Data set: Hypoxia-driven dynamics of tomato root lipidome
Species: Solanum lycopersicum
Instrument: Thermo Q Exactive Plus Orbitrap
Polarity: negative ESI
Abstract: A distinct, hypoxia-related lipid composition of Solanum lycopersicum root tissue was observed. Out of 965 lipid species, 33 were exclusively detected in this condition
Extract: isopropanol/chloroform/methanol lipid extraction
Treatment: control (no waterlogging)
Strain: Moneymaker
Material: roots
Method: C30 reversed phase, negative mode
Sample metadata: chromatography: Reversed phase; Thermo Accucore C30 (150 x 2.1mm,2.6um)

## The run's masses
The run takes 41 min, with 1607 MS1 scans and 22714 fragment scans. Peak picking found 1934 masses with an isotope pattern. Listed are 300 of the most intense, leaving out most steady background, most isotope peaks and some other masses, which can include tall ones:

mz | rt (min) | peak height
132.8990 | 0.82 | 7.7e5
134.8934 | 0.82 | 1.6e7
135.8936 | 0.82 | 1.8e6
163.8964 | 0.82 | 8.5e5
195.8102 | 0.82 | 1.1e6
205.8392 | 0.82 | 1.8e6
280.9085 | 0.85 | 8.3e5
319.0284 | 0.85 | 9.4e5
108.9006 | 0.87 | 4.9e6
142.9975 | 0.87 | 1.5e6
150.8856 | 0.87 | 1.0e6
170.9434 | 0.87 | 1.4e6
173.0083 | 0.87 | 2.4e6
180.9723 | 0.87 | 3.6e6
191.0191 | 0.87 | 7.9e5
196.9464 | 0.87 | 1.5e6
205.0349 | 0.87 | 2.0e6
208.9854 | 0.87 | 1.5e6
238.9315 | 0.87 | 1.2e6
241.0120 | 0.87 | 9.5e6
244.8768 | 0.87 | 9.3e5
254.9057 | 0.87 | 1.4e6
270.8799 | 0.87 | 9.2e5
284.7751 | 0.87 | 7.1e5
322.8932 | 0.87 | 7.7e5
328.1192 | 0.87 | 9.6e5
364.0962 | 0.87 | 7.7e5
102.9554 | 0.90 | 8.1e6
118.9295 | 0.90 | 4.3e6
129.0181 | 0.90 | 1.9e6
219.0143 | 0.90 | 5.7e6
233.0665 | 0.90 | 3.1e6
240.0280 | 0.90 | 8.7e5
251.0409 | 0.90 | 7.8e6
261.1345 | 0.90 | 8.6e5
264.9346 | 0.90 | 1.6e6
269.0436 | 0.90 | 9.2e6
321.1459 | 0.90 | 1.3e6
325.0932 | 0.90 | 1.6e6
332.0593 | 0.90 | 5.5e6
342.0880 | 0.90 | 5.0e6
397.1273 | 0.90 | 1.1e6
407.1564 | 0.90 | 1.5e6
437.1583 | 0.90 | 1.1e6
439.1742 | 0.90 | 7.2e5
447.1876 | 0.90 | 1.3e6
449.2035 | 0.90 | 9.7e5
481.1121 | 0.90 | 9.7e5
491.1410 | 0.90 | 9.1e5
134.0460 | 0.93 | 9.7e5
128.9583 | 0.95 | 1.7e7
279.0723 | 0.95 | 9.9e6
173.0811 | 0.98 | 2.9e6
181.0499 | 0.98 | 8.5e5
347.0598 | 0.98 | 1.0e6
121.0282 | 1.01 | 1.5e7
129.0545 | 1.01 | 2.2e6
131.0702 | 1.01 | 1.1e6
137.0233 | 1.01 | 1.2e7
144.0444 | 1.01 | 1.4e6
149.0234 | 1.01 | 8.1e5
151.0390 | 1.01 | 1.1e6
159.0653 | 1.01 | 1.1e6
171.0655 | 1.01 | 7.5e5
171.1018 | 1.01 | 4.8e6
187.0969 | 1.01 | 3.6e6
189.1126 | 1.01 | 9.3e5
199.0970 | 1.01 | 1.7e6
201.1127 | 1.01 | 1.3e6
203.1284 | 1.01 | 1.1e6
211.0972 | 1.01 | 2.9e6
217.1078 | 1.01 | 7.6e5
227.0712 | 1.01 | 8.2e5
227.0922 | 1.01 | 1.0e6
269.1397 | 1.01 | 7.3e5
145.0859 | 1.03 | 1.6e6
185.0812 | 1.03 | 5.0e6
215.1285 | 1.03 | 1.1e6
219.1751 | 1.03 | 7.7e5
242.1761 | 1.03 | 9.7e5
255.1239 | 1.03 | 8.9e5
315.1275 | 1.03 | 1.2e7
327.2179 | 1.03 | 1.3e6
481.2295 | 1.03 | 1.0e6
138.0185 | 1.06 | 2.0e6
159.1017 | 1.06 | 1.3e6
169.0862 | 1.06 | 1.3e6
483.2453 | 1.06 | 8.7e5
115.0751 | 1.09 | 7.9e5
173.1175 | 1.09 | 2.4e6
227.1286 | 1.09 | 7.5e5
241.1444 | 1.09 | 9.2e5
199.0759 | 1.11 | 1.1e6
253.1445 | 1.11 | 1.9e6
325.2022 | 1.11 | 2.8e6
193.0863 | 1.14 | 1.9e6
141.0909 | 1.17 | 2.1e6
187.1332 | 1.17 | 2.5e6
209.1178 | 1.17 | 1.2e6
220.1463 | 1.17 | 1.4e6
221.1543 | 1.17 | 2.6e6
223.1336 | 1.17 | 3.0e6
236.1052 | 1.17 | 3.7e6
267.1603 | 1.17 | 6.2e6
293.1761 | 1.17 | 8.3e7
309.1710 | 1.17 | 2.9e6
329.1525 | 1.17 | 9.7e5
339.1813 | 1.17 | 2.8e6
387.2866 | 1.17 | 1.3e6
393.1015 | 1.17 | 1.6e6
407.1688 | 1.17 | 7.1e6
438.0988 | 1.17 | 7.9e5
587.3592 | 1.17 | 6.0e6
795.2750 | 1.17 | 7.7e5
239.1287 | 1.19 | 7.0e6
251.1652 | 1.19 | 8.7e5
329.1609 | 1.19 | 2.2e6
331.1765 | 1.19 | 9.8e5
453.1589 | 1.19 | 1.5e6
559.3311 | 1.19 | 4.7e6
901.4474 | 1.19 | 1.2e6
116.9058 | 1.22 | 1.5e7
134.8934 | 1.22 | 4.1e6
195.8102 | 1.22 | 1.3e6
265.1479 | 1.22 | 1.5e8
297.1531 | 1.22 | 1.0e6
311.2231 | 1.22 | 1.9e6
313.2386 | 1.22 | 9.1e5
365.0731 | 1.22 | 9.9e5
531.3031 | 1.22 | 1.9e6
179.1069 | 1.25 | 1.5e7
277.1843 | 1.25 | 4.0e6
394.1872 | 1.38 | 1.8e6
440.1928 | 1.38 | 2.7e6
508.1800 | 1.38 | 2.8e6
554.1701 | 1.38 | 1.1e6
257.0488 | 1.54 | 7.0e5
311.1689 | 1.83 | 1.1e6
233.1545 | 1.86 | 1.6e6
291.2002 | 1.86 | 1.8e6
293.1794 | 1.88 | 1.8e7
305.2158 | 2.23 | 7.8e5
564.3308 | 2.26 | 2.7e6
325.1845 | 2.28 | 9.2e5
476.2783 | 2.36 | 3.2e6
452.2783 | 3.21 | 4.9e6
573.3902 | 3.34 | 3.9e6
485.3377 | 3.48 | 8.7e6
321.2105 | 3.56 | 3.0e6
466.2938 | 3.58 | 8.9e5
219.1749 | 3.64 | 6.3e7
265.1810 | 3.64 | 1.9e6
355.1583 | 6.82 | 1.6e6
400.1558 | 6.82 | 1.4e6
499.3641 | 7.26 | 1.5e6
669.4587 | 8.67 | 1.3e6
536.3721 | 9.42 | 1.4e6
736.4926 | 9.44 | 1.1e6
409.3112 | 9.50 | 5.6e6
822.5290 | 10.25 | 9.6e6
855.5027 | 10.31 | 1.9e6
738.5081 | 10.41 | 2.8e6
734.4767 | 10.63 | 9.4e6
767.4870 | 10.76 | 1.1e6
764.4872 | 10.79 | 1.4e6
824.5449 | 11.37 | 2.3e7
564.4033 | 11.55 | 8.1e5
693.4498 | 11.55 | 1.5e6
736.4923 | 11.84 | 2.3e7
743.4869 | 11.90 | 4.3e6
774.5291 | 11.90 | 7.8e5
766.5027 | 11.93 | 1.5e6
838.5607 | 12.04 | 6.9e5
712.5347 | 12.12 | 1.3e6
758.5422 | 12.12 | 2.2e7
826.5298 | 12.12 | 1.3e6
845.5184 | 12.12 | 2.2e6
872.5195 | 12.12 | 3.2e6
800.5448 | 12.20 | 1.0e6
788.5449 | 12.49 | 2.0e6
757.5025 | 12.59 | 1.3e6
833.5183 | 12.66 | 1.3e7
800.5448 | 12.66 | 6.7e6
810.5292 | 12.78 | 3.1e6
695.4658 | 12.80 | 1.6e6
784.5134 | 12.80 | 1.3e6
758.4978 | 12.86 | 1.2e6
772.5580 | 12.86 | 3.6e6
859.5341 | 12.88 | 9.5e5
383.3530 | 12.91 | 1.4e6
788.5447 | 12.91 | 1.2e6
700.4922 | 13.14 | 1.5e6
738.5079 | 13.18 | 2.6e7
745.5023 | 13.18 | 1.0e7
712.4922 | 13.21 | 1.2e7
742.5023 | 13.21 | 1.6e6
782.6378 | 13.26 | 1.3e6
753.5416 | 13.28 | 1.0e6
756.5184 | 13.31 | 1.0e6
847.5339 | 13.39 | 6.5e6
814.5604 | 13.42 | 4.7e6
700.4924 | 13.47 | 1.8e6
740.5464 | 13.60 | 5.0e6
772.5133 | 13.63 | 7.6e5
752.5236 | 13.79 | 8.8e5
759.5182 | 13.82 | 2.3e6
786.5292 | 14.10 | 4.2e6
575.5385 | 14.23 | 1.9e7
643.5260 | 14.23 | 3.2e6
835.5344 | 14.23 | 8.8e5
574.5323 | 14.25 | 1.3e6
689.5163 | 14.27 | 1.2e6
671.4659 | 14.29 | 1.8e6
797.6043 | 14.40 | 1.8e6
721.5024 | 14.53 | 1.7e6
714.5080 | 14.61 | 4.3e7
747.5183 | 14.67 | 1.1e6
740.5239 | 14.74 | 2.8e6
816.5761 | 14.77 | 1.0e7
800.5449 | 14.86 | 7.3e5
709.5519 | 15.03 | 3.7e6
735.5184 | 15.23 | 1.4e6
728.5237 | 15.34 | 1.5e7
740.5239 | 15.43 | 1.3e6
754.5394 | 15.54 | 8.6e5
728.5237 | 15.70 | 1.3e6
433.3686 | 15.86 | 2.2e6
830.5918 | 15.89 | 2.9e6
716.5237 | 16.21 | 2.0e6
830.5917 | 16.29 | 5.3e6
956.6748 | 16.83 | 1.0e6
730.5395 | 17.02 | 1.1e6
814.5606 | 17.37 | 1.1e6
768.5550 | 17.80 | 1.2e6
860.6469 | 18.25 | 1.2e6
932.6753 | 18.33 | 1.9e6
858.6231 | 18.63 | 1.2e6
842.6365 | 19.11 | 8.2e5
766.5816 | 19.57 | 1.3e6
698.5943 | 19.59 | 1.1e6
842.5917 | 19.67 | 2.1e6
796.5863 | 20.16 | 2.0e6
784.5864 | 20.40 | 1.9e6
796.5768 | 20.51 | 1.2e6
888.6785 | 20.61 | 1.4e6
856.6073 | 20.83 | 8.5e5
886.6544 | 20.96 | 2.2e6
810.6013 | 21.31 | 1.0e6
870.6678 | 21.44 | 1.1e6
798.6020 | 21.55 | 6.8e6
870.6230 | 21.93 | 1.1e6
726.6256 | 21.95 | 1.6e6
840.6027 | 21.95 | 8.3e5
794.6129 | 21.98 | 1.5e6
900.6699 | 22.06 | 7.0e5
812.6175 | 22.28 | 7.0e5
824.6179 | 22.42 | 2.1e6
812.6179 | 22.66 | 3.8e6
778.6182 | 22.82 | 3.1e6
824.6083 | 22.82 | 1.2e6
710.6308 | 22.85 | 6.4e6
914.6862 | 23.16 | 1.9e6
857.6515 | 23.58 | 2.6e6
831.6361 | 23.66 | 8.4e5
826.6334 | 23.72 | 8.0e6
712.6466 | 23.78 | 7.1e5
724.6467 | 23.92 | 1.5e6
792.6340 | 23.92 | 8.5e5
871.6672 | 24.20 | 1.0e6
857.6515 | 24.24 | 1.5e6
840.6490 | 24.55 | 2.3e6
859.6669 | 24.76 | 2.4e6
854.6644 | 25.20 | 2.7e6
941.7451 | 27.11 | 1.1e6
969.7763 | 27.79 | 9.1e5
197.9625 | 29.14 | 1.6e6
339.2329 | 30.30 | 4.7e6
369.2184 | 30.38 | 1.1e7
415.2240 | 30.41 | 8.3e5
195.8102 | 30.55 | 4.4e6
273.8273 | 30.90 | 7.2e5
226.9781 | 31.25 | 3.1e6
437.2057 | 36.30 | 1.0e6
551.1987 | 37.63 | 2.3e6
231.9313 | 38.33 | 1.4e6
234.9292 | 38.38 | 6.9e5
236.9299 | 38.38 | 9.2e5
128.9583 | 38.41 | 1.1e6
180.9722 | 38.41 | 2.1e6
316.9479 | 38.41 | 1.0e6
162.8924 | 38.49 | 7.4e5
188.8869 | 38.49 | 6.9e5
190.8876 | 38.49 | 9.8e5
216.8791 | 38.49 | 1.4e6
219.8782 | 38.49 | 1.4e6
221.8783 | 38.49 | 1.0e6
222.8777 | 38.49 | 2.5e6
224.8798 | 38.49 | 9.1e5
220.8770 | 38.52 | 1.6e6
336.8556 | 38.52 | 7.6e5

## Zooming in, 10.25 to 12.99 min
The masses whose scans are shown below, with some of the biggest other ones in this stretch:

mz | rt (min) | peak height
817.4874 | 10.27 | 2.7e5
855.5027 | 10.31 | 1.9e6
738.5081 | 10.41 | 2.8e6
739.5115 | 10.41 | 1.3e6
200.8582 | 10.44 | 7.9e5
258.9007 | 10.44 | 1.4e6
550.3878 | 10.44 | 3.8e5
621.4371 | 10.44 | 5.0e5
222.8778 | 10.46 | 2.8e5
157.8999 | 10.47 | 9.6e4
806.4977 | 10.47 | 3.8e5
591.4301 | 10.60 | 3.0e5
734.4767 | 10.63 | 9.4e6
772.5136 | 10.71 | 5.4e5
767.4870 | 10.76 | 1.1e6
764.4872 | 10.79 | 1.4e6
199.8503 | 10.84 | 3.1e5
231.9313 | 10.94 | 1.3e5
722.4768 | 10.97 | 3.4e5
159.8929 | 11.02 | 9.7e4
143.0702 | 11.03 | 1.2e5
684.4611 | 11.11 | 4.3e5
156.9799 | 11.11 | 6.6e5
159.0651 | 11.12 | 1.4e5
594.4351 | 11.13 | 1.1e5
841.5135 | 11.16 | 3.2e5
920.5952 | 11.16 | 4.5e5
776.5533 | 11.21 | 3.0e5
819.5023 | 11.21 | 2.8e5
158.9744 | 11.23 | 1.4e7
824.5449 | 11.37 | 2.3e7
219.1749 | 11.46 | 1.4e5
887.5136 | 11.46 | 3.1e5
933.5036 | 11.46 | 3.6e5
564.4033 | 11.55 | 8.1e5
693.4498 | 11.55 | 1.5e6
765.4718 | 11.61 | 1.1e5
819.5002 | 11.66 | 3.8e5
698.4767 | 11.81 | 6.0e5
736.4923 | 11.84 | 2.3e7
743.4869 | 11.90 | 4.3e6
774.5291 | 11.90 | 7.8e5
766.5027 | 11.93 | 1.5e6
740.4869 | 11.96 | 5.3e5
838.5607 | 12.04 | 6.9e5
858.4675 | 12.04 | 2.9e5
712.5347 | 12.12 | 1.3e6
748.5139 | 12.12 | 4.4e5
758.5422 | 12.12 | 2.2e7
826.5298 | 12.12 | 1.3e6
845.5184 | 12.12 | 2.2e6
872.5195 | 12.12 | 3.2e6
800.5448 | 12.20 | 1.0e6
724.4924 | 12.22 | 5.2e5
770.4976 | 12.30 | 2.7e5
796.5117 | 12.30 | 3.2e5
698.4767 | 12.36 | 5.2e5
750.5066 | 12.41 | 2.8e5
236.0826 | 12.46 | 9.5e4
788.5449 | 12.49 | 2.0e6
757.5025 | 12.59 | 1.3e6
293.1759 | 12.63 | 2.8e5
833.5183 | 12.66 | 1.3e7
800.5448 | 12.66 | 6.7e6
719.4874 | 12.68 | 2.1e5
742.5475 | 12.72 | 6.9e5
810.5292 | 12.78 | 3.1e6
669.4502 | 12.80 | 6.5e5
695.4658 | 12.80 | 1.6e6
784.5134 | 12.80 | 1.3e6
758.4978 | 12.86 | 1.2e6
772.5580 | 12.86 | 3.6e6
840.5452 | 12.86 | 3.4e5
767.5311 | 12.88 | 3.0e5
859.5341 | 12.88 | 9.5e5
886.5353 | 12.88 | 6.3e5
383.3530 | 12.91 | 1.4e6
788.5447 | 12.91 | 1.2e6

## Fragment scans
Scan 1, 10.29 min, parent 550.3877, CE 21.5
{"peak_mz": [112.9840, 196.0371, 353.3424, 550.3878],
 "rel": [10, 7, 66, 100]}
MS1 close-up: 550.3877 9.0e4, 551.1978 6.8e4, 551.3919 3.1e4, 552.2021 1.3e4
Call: A weak lead: LPE 23:0, C28H58NO7P, [M-H]-.
Peaks: 196.0371: C5H11NO5P- | 353.3424: C23H45O2- | 550.3878: precursor

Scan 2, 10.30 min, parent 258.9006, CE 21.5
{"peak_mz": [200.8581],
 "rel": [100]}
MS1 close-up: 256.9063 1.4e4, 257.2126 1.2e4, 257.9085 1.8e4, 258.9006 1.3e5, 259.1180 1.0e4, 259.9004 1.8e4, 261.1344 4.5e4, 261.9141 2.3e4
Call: Likely inorganic or metal-containing ion.

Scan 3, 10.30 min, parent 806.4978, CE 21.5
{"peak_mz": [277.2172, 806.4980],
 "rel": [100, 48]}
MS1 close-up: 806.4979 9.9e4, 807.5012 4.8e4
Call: Likely the lipid PS 38:6 (C44H74NO10P, [M-H]-).
Peaks: 277.2172: C18H29O2- | 806.4980: precursor

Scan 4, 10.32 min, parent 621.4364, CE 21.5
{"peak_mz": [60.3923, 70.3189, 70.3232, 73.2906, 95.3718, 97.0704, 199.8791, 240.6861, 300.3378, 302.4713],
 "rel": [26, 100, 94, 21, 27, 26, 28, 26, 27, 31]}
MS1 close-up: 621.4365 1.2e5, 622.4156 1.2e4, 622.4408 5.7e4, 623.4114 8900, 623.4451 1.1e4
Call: Best ion formula, uncertain: C36H61O8-. A better scan would help confirm this. Some main peaks are unassigned, so the spectrum may be mixed.

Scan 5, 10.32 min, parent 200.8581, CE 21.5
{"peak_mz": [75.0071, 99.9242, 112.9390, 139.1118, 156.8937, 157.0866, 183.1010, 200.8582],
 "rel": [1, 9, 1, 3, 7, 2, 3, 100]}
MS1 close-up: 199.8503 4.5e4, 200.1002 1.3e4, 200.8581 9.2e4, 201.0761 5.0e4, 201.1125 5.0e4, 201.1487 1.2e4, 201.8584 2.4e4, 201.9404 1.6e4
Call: Likely inorganic or metal-containing ion. The spectrum may be mixed.

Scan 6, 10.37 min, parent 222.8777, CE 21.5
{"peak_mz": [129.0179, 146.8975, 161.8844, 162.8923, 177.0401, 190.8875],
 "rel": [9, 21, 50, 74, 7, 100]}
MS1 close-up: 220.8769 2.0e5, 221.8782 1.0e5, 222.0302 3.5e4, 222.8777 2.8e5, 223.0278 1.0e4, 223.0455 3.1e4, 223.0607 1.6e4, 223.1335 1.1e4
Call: Likely inorganic or metal-containing ion.

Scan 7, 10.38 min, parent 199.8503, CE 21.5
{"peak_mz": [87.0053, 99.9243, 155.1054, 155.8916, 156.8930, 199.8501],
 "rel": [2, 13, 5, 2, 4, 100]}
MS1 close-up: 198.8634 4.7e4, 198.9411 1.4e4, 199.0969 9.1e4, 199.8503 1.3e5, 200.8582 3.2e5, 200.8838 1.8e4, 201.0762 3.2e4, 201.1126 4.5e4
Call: Likely inorganic or metal-containing ion.

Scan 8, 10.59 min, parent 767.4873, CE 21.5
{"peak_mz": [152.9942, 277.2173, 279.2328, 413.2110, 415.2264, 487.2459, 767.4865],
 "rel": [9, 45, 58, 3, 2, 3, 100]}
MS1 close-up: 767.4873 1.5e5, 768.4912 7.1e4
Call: Ion C42H72O10P-, likely [M-H]- of C42H73O10P; structure open. Class: Glycerophospholipids.
Peaks: 277.2173: C18H29O2- | 279.2328: C18H31O2- | 413.2110: C28H29O3- | 487.2459: C24H40O8P- | 767.4865: precursor

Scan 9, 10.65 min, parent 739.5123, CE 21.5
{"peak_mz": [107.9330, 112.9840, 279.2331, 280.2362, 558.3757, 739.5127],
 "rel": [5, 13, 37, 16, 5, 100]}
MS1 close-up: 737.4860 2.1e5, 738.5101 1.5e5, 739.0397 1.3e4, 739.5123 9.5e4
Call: Ion formula C41H73NO8P-; adduct and structure open. The selected precursor is its M+1 isotope peak.

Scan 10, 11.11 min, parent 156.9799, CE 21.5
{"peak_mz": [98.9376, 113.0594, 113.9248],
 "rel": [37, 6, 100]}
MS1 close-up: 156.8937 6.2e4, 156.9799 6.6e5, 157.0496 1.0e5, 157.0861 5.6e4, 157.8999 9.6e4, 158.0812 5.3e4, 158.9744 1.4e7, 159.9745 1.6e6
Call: Likely inorganic or metal-containing ion.

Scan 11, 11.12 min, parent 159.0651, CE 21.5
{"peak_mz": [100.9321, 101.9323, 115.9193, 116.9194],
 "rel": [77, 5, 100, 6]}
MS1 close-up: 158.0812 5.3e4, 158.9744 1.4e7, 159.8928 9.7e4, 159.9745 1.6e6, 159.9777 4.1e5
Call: Likely inorganic or metal-containing ion. The spectrum may be mixed.

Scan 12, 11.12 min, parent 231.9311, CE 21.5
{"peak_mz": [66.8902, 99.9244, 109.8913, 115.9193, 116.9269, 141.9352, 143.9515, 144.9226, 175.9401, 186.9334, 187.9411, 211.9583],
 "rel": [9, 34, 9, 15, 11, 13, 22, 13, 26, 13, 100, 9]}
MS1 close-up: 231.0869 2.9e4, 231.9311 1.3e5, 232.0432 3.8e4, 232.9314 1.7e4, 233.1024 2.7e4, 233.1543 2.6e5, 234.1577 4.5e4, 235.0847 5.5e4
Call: Likely inorganic or metal-containing ion.

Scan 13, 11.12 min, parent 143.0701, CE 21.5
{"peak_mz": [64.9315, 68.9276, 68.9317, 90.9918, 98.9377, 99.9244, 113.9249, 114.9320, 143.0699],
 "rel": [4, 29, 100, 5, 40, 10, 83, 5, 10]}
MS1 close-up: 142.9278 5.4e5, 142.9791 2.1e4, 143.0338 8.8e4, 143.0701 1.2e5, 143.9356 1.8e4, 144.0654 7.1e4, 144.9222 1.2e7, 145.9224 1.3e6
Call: Likely inorganic or metal-containing ion. The spectrum may be mixed.

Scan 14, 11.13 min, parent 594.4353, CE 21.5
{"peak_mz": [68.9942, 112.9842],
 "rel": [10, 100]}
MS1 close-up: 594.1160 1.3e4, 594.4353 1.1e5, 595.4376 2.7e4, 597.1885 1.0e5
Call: Best ion formula, uncertain: C32H61NNaO7-. Another ion of the same compound would help confirm this.

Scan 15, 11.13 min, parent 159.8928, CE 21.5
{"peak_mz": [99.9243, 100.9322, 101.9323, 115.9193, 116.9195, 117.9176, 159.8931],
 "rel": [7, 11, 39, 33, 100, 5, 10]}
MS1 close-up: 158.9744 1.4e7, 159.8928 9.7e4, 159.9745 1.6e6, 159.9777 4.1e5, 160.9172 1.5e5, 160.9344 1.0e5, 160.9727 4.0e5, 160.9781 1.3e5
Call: Likely inorganic or metal-containing ion. The spectrum may be mixed.

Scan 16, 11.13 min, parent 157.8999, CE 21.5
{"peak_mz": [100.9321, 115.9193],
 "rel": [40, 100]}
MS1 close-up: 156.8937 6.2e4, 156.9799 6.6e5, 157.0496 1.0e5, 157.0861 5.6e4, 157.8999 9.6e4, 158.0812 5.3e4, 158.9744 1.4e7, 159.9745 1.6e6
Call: Likely inorganic or metal-containing ion.

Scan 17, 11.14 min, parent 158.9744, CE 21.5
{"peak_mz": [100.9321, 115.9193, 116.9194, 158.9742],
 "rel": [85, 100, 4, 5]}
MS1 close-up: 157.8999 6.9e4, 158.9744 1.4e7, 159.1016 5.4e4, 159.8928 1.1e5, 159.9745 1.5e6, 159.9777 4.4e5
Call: Likely inorganic or metal-containing ion.

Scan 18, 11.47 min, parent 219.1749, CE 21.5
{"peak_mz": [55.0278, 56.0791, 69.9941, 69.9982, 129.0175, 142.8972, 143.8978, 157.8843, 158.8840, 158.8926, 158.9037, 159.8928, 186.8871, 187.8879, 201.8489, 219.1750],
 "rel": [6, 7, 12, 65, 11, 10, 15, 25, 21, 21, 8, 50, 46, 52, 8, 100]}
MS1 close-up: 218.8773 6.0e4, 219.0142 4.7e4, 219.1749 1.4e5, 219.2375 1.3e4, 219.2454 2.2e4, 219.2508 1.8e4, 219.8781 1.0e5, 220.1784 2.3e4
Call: Likely inorganic or metal-containing ion. The spectrum may be mixed.

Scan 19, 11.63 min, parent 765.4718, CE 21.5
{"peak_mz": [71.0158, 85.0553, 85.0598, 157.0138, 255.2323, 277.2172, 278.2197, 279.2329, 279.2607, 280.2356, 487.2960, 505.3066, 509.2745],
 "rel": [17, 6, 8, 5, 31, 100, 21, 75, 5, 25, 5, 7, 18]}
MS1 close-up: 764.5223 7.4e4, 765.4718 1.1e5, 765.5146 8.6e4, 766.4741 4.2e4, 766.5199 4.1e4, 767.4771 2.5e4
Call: Ion C42H70O10P-, likely [M-H]- of C42H71O10P; structure open. Class: Glycerophospholipids.
Peaks: 157.0138: C6H5O5- | 255.2323: C16H31O2- | 277.2172: C18H29O2- | 279.2329: C18H31O2-

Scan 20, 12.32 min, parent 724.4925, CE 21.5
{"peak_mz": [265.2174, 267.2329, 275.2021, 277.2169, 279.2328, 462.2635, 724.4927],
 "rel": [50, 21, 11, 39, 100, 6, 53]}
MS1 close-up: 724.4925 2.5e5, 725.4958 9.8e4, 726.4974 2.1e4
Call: Lipid: PE 35:4 (C40H72NO8P, [M-H]-).
Peaks: 265.2174: C17H29O2- | 267.2329: C17H31O2- | 275.2021: C18H27O2- | 277.2169: C18H29O2- | 279.2328: C18H31O2- | 462.2635: C22H41NO7P- | 724.4927: precursor

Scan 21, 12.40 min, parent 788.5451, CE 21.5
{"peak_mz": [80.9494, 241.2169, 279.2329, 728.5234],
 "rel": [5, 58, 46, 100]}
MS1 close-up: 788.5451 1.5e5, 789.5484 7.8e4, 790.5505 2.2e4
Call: The fragments point to phosphatidylcholine: PC 15:0_18:2, C41H78NO8P, [M+HCOO]-.
Peaks: 241.2169: C15H29O2- | 279.2329: C18H31O2- | 728.5234: C40H75NO8P- (loss of C2H4O2)

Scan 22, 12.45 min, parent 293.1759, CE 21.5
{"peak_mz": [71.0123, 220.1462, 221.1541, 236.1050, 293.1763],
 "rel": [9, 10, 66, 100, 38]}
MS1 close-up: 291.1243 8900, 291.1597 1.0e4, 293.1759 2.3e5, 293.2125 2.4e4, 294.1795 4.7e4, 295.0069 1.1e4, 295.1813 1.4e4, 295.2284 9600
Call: Ion formula C17H25O4-; adduct and structure open.
Peaks: 220.1462: C14H20O2-• | 221.1541: C14H21O2- (loss of C3H4O2) | 236.1050: C13H16O4-• | 293.1763: precursor

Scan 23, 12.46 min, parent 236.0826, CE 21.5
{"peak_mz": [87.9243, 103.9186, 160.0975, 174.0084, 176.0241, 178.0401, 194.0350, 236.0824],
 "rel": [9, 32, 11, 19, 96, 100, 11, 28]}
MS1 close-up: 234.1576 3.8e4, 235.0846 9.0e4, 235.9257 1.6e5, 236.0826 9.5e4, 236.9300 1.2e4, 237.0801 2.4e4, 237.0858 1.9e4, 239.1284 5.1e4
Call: Not annotated. The spectrum may be mixed.

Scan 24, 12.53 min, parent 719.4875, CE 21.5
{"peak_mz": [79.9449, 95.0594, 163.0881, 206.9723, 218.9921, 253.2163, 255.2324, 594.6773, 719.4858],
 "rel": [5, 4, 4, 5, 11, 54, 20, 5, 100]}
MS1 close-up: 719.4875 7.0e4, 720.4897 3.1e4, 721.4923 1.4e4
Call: Ion C38H72O10P-, likely [M-H]- of C38H73O10P; structure open. Class: Glycerophospholipids.
Peaks: 253.2163: C16H29O2- | 255.2324: C16H31O2- | 719.4858: precursor

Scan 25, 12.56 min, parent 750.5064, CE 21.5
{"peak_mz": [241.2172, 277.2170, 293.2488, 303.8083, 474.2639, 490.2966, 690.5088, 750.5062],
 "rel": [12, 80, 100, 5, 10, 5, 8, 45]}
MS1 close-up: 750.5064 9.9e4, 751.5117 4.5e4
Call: Ion C42H73NO8P-, likely [M-H]- of C42H74NO8P; structure open.
Peaks: 241.2172: C15H29O2- | 277.2170: C18H29O2- | 293.2488: C19H33O2- | 750.5062: precursor

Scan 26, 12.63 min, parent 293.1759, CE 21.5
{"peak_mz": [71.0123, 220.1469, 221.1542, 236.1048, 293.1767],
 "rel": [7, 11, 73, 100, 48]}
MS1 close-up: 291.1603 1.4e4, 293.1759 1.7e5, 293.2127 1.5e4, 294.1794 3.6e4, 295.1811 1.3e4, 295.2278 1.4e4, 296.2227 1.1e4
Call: Ion C17H25O4-, likely [M-H]- of C17H26O4; structure open.
Chance of each structure for C17H26O4 [M-H]-: CC(C)(C)C1=CC(O)(CCC(=O)O)C=C(C(C)(C)C)C1=O, p=0.37 | CCOC(=O)C1=CC(O)(C(C)(C)C)C(=O)C(C(C)(C)C)=C1, p=0.04 | (3,5-ditert-butyl-4-hydroxyphenyl) 3-hydroxypropanoate, CC(C)(C)c1cc(OC(=O)CCO)cc(C(C)(C)C)c1O, p=0.04 | something else, p=0.55
Peaks: 220.1469: C14H20O2-• | 221.1542: C14H21O2- (loss of C3H4O2) | 236.1048: C13H16O4-• | 293.1767: precursor

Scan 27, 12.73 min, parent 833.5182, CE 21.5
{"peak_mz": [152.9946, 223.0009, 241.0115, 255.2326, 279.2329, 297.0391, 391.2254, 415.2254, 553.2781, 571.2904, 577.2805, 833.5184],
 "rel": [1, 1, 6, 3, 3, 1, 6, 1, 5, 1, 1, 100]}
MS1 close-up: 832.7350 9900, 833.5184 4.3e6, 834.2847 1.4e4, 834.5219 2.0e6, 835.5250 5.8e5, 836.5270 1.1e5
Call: phosphatidylinositol; PI 16:0_18:2; C43H79O13P; [M-H]-.
Peaks: 223.0009: C6H8O7P- | 241.0115: C6H10O8P- | 255.2326: C16H31O2- | 279.2329: C18H31O2- | 391.2254: C19H36O6P- | 415.2254: C21H36O6P- | 553.2781: C25H46O11P- | 833.5184: precursor

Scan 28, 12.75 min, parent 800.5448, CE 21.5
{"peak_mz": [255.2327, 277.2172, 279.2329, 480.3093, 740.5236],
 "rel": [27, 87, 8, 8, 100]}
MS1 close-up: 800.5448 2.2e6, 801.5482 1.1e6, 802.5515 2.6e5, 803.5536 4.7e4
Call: [M+HCOO]- of PC 16:0_18:3, C42H78NO8P (rule-based lipid annotation).
Peaks: 255.2327: C16H31O2- | 277.2172: C18H29O2- | 279.2329: C18H31O2- | 480.3093: C23H47NO7P- | 740.5236: C41H75NO8P- (loss of C2H4O2)

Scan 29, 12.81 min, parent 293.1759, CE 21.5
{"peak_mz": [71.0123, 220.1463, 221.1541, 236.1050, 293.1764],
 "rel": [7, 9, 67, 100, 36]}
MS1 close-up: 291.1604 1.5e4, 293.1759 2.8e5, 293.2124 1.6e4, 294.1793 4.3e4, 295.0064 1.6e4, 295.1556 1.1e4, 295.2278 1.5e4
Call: Ion formula C17H25O4-; adduct and structure open.
Peaks: 221.1541: C14H21O2- (loss of C3H4O2) | 236.1050: C13H16O4-• | 293.1764: precursor

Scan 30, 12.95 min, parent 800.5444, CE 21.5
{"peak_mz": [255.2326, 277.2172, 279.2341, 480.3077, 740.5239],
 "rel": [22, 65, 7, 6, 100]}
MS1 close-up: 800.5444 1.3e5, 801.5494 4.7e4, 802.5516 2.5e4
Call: [M+HCOO]- of PC 16:0_18:3, C42H78NO8P (rule-based lipid annotation).
Peaks: 255.2326: C16H31O2- | 277.2172: C18H29O2- | 740.5239: C41H75NO8P- (loss of C2H4O2)

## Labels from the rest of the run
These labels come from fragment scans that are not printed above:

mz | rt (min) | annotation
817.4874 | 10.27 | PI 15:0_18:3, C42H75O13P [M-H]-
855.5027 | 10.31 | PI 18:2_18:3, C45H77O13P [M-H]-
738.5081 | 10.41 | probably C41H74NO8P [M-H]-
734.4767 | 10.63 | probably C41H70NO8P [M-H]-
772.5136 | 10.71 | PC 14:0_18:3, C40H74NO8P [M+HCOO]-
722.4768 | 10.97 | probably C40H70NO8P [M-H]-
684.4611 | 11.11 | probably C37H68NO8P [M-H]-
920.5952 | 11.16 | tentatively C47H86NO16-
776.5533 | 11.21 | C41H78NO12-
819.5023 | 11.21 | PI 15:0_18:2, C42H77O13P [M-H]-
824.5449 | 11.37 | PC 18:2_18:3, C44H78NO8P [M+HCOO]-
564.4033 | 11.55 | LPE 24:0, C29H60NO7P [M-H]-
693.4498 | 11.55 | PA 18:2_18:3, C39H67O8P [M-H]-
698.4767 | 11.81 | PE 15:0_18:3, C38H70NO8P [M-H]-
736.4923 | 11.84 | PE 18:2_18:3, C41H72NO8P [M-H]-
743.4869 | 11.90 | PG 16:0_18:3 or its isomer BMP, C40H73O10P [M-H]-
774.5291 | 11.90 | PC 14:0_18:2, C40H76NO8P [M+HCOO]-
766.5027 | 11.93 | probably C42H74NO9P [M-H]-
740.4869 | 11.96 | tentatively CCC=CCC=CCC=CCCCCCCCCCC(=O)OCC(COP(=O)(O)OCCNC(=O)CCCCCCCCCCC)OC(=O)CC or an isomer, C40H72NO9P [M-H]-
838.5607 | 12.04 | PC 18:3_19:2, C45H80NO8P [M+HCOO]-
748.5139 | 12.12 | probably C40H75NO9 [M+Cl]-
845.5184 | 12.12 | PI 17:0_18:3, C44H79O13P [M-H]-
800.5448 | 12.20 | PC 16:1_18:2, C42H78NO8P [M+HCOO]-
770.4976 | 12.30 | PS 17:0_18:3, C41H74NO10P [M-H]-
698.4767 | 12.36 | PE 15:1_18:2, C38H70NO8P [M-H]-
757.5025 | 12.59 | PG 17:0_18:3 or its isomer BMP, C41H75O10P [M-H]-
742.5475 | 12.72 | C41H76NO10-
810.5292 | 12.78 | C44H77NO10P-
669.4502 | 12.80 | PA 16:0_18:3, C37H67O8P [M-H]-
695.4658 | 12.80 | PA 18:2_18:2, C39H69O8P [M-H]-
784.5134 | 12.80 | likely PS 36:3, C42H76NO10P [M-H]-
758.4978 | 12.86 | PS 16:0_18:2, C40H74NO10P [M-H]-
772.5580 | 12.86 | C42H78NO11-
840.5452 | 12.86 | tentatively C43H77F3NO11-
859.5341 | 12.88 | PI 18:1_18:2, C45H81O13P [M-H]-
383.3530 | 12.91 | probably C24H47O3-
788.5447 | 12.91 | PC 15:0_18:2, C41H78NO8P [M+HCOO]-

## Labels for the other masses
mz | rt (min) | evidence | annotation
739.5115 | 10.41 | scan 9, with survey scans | probably an isotope peak of 738.5081
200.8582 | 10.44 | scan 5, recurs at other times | probably an inorganic or metal-containing ion (perhaps background, or a peak's tail)
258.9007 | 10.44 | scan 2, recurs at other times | probably an inorganic or metal-containing ion (perhaps background, or a peak's tail)
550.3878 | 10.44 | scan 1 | tentatively LPE 23:0, C28H58NO7P [M-H]-
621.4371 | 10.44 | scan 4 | tentatively C36H61O8- (the spectrum may be mixed)
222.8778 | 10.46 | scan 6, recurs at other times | probably an inorganic or metal-containing ion (perhaps background, or a peak's tail)
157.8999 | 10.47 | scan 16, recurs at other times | probably an inorganic or metal-containing ion (perhaps background, or a peak's tail)
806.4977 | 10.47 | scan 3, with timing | likely PS 38:6, C44H74NO10P [M-H]-, though it may just be [M-H+HCOONa]- of the molecule that gives 738.5081 (C41H74NO8P)
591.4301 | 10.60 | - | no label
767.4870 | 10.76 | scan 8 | probably C42H73O10P [M-H]-
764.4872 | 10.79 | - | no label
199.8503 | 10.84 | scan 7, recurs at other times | probably an inorganic or metal-containing ion (perhaps background, or a peak's tail)
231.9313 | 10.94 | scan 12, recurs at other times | probably an inorganic or metal-containing ion (perhaps background, or a peak's tail)
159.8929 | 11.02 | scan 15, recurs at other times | probably an inorganic or metal-containing ion (perhaps background, or a peak's tail)
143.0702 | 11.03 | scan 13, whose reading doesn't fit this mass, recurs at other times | no label (perhaps background, or a peak's tail)
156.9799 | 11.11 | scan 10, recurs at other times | probably an inorganic or metal-containing ion (perhaps background, or a peak's tail)
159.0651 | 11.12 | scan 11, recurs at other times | probably an inorganic or metal-containing ion (perhaps background, or a peak's tail)
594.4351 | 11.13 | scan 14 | tentatively C32H61NNaO7-
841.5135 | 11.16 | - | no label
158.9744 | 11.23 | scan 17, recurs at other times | probably an inorganic or metal-containing ion (perhaps background, or a peak's tail)
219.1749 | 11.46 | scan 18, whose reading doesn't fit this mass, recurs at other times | no label (perhaps background, or a peak's tail)
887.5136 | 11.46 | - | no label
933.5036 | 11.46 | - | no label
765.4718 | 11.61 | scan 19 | probably C42H71O10P [M-H]-
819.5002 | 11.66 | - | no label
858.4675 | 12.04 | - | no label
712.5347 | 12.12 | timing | probably [M-H]- of the molecule that gives 748.5139 (C40H75NO9)
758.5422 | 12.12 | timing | probably [M+HCOO]- of the molecule that gives 748.5139 (C40H75NO9)
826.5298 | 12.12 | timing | probably [M+CF3COO]- of the molecule that gives 748.5139 (C40H75NO9)
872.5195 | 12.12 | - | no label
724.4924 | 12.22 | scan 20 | PE 35:4, C40H72NO8P [M-H]-
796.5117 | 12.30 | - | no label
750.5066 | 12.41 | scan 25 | probably C42H74NO8P [M-H]-
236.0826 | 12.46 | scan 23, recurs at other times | no label (perhaps background, or a peak's tail)
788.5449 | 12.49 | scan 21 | PC 15:0_18:2, C41H78NO8P [M+HCOO]-
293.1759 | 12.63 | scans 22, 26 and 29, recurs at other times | probably C17H26O4 [M-H]- (perhaps background, or a peak's tail)
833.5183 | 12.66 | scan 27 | PI 16:0_18:2, C43H79O13P [M-H]-
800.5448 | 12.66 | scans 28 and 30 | PC 16:0_18:3, C42H78NO8P [M+HCOO]-
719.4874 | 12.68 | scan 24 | probably C38H73O10P [M-H]-
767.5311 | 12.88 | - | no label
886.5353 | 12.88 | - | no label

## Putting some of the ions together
- At 12.12 min, 4 masses probably come from one molecule, C40H75NO9: 748.5139 [M+Cl]-, 712.5347 [M-H]-, 758.5422 [M+HCOO]- and 826.5298 [M+CF3COO]-.